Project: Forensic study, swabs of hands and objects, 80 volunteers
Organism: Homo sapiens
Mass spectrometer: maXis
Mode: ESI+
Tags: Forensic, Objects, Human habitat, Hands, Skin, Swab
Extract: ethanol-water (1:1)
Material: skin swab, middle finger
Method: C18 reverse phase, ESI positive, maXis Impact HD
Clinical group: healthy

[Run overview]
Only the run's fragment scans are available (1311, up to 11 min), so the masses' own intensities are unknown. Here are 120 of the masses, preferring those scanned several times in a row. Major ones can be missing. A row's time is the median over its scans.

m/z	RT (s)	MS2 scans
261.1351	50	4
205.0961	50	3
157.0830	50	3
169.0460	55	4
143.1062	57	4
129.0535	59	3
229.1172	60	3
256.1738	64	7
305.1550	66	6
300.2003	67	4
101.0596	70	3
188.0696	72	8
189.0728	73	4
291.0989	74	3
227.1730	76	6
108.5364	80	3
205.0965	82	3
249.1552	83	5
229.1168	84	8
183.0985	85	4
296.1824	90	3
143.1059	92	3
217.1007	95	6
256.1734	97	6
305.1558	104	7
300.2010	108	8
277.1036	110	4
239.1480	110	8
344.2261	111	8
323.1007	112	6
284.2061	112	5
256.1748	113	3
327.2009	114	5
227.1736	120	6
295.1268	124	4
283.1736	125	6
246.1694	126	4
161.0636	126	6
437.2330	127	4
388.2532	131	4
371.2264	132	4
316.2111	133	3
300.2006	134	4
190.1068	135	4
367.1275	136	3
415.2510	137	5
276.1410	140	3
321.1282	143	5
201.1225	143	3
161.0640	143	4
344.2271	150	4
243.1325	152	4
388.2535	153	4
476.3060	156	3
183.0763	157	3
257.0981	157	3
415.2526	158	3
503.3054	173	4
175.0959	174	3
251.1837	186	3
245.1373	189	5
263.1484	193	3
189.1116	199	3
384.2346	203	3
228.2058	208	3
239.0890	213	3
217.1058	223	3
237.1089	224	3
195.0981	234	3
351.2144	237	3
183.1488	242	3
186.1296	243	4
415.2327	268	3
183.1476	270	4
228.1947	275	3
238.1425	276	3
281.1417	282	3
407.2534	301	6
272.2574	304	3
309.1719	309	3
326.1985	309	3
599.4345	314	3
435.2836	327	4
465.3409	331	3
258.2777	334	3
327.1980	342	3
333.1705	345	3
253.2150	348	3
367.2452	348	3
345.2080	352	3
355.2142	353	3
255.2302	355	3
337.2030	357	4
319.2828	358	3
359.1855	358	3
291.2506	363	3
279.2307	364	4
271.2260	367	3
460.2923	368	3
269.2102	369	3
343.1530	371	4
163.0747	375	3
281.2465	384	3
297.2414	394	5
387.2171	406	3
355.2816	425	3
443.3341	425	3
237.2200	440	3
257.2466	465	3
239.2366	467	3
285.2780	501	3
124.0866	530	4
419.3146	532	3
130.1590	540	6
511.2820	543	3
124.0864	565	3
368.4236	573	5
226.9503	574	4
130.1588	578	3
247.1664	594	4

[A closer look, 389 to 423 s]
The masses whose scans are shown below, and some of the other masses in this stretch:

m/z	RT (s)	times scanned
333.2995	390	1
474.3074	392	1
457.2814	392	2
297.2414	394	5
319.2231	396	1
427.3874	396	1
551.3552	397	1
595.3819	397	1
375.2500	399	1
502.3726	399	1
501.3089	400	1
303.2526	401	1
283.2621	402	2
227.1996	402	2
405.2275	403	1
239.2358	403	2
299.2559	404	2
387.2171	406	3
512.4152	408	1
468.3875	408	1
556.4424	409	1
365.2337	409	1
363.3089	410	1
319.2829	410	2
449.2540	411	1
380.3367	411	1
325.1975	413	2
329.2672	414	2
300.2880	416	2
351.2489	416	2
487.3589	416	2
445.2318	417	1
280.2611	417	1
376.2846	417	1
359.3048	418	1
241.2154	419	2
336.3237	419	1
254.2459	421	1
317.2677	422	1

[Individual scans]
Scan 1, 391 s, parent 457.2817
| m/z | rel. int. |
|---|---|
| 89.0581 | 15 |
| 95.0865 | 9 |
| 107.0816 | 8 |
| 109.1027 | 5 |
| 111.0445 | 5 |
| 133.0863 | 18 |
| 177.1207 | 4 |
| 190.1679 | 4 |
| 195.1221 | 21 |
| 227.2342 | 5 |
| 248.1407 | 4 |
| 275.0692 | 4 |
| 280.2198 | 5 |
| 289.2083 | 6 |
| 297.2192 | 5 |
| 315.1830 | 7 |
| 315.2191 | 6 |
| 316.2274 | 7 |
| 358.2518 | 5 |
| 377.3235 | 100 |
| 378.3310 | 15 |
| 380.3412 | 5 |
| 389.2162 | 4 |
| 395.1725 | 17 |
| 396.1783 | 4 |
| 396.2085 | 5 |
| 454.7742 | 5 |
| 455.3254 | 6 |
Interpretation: Tentatively CCCCCCCCCCCCCOCCOCCOCCOCCOS(=O)(=O)O or a related isomer (C21H44O8S, [M+H]+).
Peak formulas, by exact mass: m/z 377.3235 C21H45O5+; m/z 195.1221 C8H19O5+; m/z 133.0863 C6H13O3+; m/z 111.0445 C6H7O2+

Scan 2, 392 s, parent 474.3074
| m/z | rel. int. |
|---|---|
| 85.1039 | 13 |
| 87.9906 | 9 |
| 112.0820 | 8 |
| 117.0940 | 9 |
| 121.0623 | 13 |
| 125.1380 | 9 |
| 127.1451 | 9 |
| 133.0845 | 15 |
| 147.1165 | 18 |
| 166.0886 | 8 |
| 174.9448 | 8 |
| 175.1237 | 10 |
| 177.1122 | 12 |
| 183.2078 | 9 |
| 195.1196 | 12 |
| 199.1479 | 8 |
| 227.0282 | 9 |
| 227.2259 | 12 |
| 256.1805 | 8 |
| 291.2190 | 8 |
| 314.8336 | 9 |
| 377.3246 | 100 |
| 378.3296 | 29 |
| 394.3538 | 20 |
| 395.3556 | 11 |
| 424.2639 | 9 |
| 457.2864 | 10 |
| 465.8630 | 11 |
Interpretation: Elutes with scan 1, and together they fit one molecule, C21H44O8S, as [M+H]+ there and [M+NH4]+ here. So this ion is probably C21H48NO8S+.
Peak formulas, by exact mass: m/z 377.3246 C21H45O5+; m/z 199.1479 C15H19+; m/z 195.1196 C12H19S+; m/z 177.1122 C8H17O4+; m/z 166.0886 C6H16NO2S+; m/z 147.1165 C11H15+; m/z 133.0845 C6H13O3+

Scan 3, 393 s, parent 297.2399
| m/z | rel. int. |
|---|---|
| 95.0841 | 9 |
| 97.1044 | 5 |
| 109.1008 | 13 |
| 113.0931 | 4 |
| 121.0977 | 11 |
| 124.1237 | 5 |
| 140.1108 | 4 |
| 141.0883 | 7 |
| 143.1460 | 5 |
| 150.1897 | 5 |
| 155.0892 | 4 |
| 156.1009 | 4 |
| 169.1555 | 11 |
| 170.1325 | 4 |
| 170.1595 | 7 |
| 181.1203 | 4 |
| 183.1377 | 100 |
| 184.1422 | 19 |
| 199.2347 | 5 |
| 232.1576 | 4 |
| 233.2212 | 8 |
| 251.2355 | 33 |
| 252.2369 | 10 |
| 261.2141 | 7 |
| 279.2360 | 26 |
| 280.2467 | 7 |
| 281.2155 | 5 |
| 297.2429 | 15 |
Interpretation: The ion is C18H33O3+. A better scan would help confirm this.
Peak formulas, by exact mass: m/z 297.2429 C18H33O3+ precursor; m/z 251.2355 C17H31O+; m/z 183.1377 C11H19O2+; m/z 109.1008 C8H13+; m/z 95.0841 C7H11+

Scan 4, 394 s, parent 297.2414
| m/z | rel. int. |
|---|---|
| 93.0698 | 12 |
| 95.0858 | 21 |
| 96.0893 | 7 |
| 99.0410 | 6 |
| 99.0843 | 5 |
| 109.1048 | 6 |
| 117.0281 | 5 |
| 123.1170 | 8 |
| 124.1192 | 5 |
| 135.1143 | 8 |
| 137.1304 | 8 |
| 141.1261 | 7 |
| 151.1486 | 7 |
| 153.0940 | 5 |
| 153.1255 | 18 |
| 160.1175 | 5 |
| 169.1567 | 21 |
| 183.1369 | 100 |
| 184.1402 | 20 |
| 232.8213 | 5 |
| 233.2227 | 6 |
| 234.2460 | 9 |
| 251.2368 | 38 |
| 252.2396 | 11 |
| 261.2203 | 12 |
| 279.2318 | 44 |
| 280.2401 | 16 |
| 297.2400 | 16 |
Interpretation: Likely formula C18H32O3 ([M+H]+, ion C18H33O3+).
Peak formulas, by exact mass: m/z 297.2400 C18H33O3+ precursor; m/z 279.2318 C18H31O2+; m/z 261.2203 C18H29O+; m/z 251.2368 C17H31O+; m/z 183.1369 C11H19O2+; m/z 151.1486 C11H19+; m/z 141.1261 C9H17O+; m/z 123.1170 C9H15+; m/z 95.0858 C7H11+; m/z 93.0698 C7H9+

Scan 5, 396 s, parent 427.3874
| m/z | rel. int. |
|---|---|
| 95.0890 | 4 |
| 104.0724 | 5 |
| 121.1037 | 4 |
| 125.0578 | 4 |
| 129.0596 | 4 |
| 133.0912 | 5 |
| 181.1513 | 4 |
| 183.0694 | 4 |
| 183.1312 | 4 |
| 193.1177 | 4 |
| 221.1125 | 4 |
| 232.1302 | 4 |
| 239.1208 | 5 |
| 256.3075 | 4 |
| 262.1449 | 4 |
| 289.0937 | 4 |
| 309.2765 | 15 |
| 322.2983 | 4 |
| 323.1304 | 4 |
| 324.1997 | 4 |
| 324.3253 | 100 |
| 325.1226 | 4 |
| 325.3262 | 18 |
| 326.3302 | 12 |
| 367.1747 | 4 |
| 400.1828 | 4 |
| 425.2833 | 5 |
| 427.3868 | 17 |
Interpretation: Likely formula C25H50N2O3 ([M+H]+, ion C25H51N2O3+). Class: Carboxylic acids and derivatives.
Peak formulas, by exact mass: m/z 427.3868 C25H51N2O3+ precursor; m/z 324.3253 C21H42NO+; m/z 309.2765 C20H37O2+
Ranked candidates for C25H50N2O3 [M+H]+: carboxymethyl-dimethyl-[3-(octadecanoylamino)propyl]azanium, CCCCCCCCCCCCCCCCCC(=O)NCCC[N+](C)(C)CC(=O)[O-] (47%); CC(C)CCCCCCCCCCCCCCC(=O)NCCC[N+](C)(C)CC(=O)[O-] (11%); something else (42%)

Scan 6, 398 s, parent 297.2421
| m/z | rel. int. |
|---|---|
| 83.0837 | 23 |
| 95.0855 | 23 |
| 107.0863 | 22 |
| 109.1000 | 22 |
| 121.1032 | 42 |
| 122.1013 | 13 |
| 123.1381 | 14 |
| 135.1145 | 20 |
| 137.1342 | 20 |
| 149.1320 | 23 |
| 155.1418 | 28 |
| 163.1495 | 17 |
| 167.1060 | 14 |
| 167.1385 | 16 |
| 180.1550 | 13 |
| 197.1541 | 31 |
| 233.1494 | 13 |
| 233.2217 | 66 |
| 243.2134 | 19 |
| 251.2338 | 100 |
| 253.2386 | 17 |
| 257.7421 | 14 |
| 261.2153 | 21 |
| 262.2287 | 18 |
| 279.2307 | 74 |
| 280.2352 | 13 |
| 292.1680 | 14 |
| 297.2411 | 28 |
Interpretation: The ion is C18H33O3+. Much of the strong signal is not assigned to this ion.

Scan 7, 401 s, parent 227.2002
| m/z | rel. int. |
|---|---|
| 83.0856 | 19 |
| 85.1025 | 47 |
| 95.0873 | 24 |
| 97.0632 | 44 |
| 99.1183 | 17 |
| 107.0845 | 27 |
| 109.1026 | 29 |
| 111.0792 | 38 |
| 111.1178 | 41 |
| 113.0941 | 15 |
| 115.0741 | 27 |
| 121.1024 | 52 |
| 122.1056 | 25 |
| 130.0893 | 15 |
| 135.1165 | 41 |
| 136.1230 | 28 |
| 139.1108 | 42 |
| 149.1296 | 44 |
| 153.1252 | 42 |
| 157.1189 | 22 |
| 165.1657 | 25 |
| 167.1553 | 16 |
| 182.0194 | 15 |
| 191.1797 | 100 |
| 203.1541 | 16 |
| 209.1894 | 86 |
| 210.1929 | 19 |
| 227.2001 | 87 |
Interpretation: The ion is C14H27O2+. A better scan would help confirm this.

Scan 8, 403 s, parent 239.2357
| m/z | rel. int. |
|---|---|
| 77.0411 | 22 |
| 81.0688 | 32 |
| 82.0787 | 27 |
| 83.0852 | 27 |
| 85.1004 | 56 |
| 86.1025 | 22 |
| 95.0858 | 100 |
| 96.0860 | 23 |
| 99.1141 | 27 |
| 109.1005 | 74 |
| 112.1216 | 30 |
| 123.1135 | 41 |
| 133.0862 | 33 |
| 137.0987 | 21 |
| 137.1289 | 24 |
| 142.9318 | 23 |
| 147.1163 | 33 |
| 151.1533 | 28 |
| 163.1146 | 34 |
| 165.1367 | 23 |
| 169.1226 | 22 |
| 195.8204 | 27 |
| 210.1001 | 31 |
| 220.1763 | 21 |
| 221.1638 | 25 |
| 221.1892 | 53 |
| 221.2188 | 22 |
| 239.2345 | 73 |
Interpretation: The ion is C16H31O+. Much of the strong signal is not assigned to this ion.

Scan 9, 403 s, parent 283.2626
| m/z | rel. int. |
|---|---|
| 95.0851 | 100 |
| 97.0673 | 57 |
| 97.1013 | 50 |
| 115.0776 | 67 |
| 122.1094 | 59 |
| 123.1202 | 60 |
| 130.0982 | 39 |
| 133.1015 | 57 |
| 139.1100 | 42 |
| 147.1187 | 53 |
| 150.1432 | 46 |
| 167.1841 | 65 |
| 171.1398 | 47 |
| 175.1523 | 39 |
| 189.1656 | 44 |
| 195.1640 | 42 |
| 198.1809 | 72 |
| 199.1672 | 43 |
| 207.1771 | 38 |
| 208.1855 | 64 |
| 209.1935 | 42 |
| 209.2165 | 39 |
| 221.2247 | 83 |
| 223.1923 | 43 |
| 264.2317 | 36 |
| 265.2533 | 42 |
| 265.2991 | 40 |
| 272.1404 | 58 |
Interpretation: The ion is C18H35O2+. Much of the strong signal is not assigned to this ion.

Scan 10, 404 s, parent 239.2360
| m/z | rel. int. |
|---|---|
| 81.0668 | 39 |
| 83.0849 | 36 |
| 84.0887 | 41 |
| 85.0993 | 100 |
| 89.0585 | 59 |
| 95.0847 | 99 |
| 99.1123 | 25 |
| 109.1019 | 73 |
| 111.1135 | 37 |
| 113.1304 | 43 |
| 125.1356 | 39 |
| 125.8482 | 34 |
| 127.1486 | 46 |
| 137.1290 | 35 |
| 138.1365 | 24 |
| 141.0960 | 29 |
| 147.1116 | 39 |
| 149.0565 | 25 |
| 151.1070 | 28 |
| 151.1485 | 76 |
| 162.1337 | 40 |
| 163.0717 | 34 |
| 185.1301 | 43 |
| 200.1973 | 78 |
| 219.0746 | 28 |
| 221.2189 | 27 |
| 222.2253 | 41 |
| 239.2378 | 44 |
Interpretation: Likely formula C16H30O ([M+H]+, ion C16H31O+). Much of the strong signal is not assigned to this ion.

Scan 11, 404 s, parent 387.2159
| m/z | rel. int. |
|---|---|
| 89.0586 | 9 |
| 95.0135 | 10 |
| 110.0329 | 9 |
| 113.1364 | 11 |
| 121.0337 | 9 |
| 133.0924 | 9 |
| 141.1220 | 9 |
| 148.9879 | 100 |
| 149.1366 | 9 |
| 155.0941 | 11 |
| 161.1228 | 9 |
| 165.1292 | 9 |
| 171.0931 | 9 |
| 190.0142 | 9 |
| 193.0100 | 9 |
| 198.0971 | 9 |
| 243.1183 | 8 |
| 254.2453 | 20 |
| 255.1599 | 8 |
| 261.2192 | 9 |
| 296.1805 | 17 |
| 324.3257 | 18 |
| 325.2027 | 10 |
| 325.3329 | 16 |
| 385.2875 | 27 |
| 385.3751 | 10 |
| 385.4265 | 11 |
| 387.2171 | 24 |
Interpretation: By mass alone: 95.0135 C5H3O2+, 89.0586 C4H9O2+.

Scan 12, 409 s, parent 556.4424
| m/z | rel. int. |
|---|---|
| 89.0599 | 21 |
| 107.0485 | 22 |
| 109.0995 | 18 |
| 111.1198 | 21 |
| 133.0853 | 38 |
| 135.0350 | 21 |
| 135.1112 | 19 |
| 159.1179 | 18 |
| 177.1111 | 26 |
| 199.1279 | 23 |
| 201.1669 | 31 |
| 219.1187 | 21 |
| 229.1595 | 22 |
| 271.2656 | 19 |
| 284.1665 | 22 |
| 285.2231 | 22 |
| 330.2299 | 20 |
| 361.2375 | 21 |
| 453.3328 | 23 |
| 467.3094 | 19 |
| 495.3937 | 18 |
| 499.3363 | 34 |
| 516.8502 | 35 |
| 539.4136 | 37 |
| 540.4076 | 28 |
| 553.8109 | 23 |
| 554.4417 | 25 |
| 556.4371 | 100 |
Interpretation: Best ion formula, uncertain: C28H62NO9+.

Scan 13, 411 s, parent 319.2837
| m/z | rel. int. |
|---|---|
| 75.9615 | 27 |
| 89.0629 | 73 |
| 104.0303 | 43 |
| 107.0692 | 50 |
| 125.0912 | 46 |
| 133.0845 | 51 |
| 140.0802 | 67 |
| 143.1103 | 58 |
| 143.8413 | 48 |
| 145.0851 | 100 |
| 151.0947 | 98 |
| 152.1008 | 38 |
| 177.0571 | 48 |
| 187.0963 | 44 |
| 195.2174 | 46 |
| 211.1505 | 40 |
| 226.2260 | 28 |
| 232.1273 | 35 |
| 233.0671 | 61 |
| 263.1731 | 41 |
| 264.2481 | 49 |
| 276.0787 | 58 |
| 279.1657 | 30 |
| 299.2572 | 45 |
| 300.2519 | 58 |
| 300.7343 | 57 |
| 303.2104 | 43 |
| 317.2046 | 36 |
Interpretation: The ion is C18H39O4+. A better scan would help confirm this. Much of the strong signal is not assigned to this ion.

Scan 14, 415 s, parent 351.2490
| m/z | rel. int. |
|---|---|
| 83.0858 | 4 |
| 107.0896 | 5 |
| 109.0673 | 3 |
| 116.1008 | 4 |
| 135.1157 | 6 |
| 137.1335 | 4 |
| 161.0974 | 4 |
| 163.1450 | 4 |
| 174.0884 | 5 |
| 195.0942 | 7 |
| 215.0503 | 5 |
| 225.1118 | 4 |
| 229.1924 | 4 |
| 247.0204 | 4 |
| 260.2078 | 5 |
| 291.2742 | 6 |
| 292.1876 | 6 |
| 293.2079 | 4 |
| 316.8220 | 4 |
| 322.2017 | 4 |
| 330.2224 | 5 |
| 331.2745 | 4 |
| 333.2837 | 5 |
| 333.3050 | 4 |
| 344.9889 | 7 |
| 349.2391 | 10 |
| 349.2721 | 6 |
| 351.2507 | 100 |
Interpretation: The ion is C19H36NaO4+. This ion alone may not settle the call.

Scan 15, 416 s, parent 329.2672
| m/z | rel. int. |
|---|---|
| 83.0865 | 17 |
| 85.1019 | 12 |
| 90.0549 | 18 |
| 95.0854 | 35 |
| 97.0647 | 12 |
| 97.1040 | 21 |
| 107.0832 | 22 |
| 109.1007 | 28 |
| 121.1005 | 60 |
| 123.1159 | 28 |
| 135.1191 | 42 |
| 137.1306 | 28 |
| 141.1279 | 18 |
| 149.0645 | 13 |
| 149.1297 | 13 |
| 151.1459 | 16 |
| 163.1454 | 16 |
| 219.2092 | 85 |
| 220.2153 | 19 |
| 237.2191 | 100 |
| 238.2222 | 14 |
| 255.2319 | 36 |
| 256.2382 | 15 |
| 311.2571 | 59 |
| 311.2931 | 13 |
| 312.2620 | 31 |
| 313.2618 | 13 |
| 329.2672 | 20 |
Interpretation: Likely the lipid MG 16:1 (C19H36O4, [M+H]+).
Peak formulas, by exact mass: m/z 329.2672 C19H37O4+ precursor; m/z 311.2571 C19H35O3+; m/z 255.2319 C16H31O2+; m/z 237.2191 C16H29O+; m/z 219.2092 C16H27+; m/z 141.1279 C9H17O+; m/z 123.1159 C9H15+; m/z 121.1005 C9H13+; m/z 109.1007 C8H13+; m/z 97.0647 C6H9O+; m/z 95.0854 C7H11+; m/z 85.1019 C6H13+

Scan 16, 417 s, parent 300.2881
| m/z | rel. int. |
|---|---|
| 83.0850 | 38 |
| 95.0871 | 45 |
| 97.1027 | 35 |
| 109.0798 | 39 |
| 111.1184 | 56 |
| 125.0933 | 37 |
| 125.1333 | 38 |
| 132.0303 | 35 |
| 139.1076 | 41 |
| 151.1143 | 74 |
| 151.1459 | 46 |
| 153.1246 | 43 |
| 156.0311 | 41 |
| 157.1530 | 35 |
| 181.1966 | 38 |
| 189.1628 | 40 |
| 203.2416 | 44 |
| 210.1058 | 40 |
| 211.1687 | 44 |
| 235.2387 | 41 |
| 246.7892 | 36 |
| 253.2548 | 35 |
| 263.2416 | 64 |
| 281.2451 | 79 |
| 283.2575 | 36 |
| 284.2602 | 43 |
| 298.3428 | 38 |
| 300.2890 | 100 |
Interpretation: Best ion formula, uncertain: C18H38NO2+. Much of the strong signal is not assigned to this ion.

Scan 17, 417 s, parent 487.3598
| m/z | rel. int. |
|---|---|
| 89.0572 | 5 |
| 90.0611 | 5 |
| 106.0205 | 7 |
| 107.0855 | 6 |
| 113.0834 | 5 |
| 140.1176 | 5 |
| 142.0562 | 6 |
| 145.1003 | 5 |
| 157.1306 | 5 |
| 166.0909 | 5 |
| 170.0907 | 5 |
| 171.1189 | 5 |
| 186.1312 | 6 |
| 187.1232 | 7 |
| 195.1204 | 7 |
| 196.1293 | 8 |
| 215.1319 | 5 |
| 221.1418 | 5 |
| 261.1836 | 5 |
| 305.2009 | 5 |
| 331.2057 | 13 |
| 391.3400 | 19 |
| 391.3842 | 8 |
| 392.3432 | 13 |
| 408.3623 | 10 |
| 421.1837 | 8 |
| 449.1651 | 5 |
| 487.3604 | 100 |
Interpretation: Best ion formula, uncertain: C25H52NaO7+. This ion alone may not settle the call.

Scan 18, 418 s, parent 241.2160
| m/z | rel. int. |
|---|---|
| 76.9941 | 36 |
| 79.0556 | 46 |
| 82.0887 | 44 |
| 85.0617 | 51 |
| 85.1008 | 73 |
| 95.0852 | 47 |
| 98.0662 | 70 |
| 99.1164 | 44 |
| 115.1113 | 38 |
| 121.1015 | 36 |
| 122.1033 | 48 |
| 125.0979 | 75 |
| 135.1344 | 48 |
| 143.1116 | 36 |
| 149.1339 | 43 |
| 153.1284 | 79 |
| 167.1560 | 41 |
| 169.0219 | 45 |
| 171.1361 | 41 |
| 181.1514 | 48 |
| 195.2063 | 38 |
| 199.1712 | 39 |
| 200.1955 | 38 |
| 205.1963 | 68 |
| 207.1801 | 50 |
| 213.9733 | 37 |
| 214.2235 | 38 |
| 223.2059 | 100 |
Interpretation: The ion is C15H29O2+. Much of the strong signal is not assigned to this ion.

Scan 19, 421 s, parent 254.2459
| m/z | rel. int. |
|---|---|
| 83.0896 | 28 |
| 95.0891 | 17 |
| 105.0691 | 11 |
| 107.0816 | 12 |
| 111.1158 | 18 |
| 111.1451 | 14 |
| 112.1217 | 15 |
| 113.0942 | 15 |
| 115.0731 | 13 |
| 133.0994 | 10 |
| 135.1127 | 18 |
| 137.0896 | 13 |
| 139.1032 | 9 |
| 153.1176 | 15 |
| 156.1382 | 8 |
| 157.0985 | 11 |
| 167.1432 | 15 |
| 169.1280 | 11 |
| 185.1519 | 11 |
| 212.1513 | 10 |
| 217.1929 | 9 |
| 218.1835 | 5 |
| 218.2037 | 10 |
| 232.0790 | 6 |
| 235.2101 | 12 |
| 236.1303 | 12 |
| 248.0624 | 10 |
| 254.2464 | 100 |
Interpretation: By mass alone: 111.1158 C8H15+.

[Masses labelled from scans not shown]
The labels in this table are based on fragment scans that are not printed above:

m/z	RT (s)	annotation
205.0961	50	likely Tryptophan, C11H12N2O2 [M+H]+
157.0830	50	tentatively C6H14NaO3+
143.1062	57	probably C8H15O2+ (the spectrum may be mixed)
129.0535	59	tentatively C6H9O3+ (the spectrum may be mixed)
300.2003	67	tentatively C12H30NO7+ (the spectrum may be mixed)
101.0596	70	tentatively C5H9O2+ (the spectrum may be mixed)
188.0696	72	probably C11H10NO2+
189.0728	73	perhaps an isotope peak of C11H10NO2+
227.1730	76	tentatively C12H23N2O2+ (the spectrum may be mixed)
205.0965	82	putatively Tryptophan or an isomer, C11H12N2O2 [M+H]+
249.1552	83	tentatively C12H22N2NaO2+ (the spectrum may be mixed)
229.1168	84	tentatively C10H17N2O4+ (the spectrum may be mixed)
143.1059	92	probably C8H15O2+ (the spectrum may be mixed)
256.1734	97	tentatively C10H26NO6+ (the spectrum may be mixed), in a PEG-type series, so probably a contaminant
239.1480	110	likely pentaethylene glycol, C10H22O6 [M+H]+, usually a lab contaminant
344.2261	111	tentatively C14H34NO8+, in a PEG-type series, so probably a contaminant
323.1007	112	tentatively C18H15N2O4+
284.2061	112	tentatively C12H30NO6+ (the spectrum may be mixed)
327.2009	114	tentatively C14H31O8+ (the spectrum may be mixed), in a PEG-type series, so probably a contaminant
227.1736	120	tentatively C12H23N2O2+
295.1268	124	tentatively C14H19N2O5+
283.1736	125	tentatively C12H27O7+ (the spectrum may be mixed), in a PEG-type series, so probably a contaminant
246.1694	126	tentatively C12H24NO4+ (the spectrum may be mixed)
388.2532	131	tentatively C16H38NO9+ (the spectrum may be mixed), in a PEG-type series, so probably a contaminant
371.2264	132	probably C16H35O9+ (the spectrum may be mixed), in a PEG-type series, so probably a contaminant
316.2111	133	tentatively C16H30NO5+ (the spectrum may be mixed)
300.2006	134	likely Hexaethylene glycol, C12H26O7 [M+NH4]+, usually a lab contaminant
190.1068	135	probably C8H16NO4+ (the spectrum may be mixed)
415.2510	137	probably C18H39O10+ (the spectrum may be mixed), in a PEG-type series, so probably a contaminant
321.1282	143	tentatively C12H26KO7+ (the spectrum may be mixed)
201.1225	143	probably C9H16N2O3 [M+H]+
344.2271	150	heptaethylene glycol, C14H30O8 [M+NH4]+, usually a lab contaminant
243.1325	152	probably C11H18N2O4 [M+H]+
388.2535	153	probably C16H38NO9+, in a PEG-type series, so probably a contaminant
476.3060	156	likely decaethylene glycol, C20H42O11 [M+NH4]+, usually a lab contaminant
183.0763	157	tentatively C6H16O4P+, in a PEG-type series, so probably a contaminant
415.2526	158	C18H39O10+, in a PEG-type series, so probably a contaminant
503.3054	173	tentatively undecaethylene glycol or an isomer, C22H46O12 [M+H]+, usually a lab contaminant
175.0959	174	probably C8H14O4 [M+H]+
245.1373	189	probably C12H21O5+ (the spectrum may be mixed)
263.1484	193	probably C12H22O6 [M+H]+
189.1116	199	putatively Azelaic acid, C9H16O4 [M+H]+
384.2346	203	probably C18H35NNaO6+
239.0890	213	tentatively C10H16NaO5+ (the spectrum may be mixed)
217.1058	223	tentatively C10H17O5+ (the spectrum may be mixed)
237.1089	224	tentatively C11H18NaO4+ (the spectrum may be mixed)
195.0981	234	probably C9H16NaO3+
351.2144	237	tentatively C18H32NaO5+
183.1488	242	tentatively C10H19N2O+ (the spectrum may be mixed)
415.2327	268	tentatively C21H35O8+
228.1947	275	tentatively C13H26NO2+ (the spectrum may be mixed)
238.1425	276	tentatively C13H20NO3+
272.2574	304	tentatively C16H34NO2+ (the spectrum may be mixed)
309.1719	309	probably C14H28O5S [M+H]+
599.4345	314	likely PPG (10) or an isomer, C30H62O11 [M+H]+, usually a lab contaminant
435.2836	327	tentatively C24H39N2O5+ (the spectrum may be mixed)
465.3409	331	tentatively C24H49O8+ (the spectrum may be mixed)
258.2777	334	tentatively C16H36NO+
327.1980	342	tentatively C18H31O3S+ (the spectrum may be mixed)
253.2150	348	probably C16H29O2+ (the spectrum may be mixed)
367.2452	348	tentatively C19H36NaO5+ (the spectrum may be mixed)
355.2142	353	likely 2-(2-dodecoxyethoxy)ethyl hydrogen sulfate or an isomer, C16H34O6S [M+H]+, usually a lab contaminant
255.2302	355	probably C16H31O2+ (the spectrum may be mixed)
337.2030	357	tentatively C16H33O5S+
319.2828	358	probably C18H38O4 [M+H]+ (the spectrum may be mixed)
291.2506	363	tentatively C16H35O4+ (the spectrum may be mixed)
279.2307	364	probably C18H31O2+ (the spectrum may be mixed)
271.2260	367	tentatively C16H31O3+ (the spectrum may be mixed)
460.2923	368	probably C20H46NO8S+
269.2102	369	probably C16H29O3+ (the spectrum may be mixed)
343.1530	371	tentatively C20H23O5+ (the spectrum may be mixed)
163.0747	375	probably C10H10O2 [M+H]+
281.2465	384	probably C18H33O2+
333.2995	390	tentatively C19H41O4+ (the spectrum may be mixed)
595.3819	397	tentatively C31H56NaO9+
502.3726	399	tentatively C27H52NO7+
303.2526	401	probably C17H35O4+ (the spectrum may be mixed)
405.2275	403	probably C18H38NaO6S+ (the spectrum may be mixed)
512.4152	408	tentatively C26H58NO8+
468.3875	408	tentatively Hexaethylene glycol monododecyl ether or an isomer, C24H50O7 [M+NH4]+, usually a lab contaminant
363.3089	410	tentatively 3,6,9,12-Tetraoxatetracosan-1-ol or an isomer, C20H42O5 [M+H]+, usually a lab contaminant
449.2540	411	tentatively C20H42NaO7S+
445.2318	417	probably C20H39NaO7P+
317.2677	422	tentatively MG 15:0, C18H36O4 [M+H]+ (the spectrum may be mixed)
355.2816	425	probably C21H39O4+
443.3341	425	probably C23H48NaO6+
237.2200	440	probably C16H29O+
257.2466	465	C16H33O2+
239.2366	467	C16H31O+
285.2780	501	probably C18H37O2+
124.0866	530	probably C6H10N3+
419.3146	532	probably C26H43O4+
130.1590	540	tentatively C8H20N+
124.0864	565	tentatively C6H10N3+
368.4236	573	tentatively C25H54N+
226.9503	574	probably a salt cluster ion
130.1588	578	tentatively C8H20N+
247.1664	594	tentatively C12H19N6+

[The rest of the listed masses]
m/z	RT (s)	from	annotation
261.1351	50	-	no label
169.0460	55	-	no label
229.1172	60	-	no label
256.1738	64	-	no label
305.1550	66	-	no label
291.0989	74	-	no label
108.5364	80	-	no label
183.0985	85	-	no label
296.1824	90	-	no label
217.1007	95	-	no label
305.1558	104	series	probably an ethoxylated polymer, in a series with steps of C2H4O
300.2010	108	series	probably an ethoxylated polymer, in a series with steps of C2H4O
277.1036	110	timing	probably [M+K]+ of the molecule that gives 239.1480 (likely pentaethylene glycol), usually a lab contaminant
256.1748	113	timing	probably [M+NH4]+ of the molecule that gives 239.1480 (likely pentaethylene glycol), usually a lab contaminant
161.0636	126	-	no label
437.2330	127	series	probably an ethoxylated polymer, in a series with steps of C2H4O
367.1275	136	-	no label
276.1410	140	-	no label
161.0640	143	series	probably an ethoxylated polymer, in a series with steps of C2H4O
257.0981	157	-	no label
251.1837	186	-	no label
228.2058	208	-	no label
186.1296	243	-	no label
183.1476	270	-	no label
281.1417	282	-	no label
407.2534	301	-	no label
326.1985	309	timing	probably [M+NH4]+ of the molecule that gives 309.1719 (C14H28O5S)
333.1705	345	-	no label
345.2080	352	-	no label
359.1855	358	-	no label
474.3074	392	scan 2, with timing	probably [M+NH4]+ of the molecule that gives 457.2814 (tentatively CCCCCCCCCCCCCOCCOCCOCCOCCOS(=O)(=O)O or an isomer), usually a lab contaminant
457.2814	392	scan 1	tentatively CCCCCCCCCCCCCOCCOCCOCCOCCOS(=O)(=O)O or an isomer, C21H44O8S [M+H]+, usually a lab contaminant
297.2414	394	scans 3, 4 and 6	probably C18H32O3 [M+H]+
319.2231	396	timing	probably [M+Na]+ of the molecule that gives 297.2414 (C18H32O3)
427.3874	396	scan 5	probably C25H50N2O3 [M+H]+
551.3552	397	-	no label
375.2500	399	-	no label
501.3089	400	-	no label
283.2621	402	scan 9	probably C18H35O2+ (the spectrum may be mixed)
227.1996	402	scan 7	probably C14H27O2+
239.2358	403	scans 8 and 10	probably C16H30O [M+H]+ (the spectrum may be mixed)
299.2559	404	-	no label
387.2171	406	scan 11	no label
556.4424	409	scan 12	tentatively C28H62NO9+
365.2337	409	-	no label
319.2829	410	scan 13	probably C18H39O4+ (the spectrum may be mixed)
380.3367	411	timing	probably [M+NH4]+ of the molecule that gives 363.3089 (tentatively 3,6,9,12-Tetraoxatetracosan-1-ol or an isomer), usually a lab contaminant
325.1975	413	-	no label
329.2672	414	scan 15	likely MG 16:1, C19H36O4 [M+H]+
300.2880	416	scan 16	tentatively C18H38NO2+ (the spectrum may be mixed)
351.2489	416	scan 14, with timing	probably [M+Na]+ of the molecule that gives 329.2672 (likely MG 16:1)
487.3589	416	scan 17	tentatively C25H52NaO7+
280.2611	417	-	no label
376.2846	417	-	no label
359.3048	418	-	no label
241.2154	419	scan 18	probably C15H29O2+ (the spectrum may be mixed)
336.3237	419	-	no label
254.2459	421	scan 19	no label
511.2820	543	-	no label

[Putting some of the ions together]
- At 110 s, 3 masses probably come from one molecule, likely pentaethylene glycol (C10H22O6), usually a lab contaminant: 239.1480 [M+H]+, 256.1748 [M+NH4]+ and 277.1036 [M+K]+.
- At 309 s, 2 masses probably come from one molecule, C14H28O5S: 309.1719 [M+H]+ and 326.1985 [M+NH4]+.
- At 392 s, 2 masses probably come from one molecule, tentatively CCCCCCCCCCCCCOCCOCCOCCOCCOS(=O)(=O)O or an isomer (C21H44O8S), usually a lab contaminant: 457.2814 [M+H]+ and 474.3074 [M+NH4]+.
- At 394 s, 2 masses probably come from one molecule, C18H32O3: 297.2414 [M+H]+ and 319.2231 [M+Na]+.
- At 410 s, 2 masses probably come from one molecule, tentatively 3,6,9,12-Tetraoxatetracosan-1-ol or an isomer (C20H42O5), usually a lab contaminant: 363.3089 [M+H]+ and 380.3367 [M+NH4]+.
- At 414 s, 2 masses probably come from one molecule, likely MG 16:1 (C19H36O4): 329.2672 [M+H]+ and 351.2489 [M+Na]+.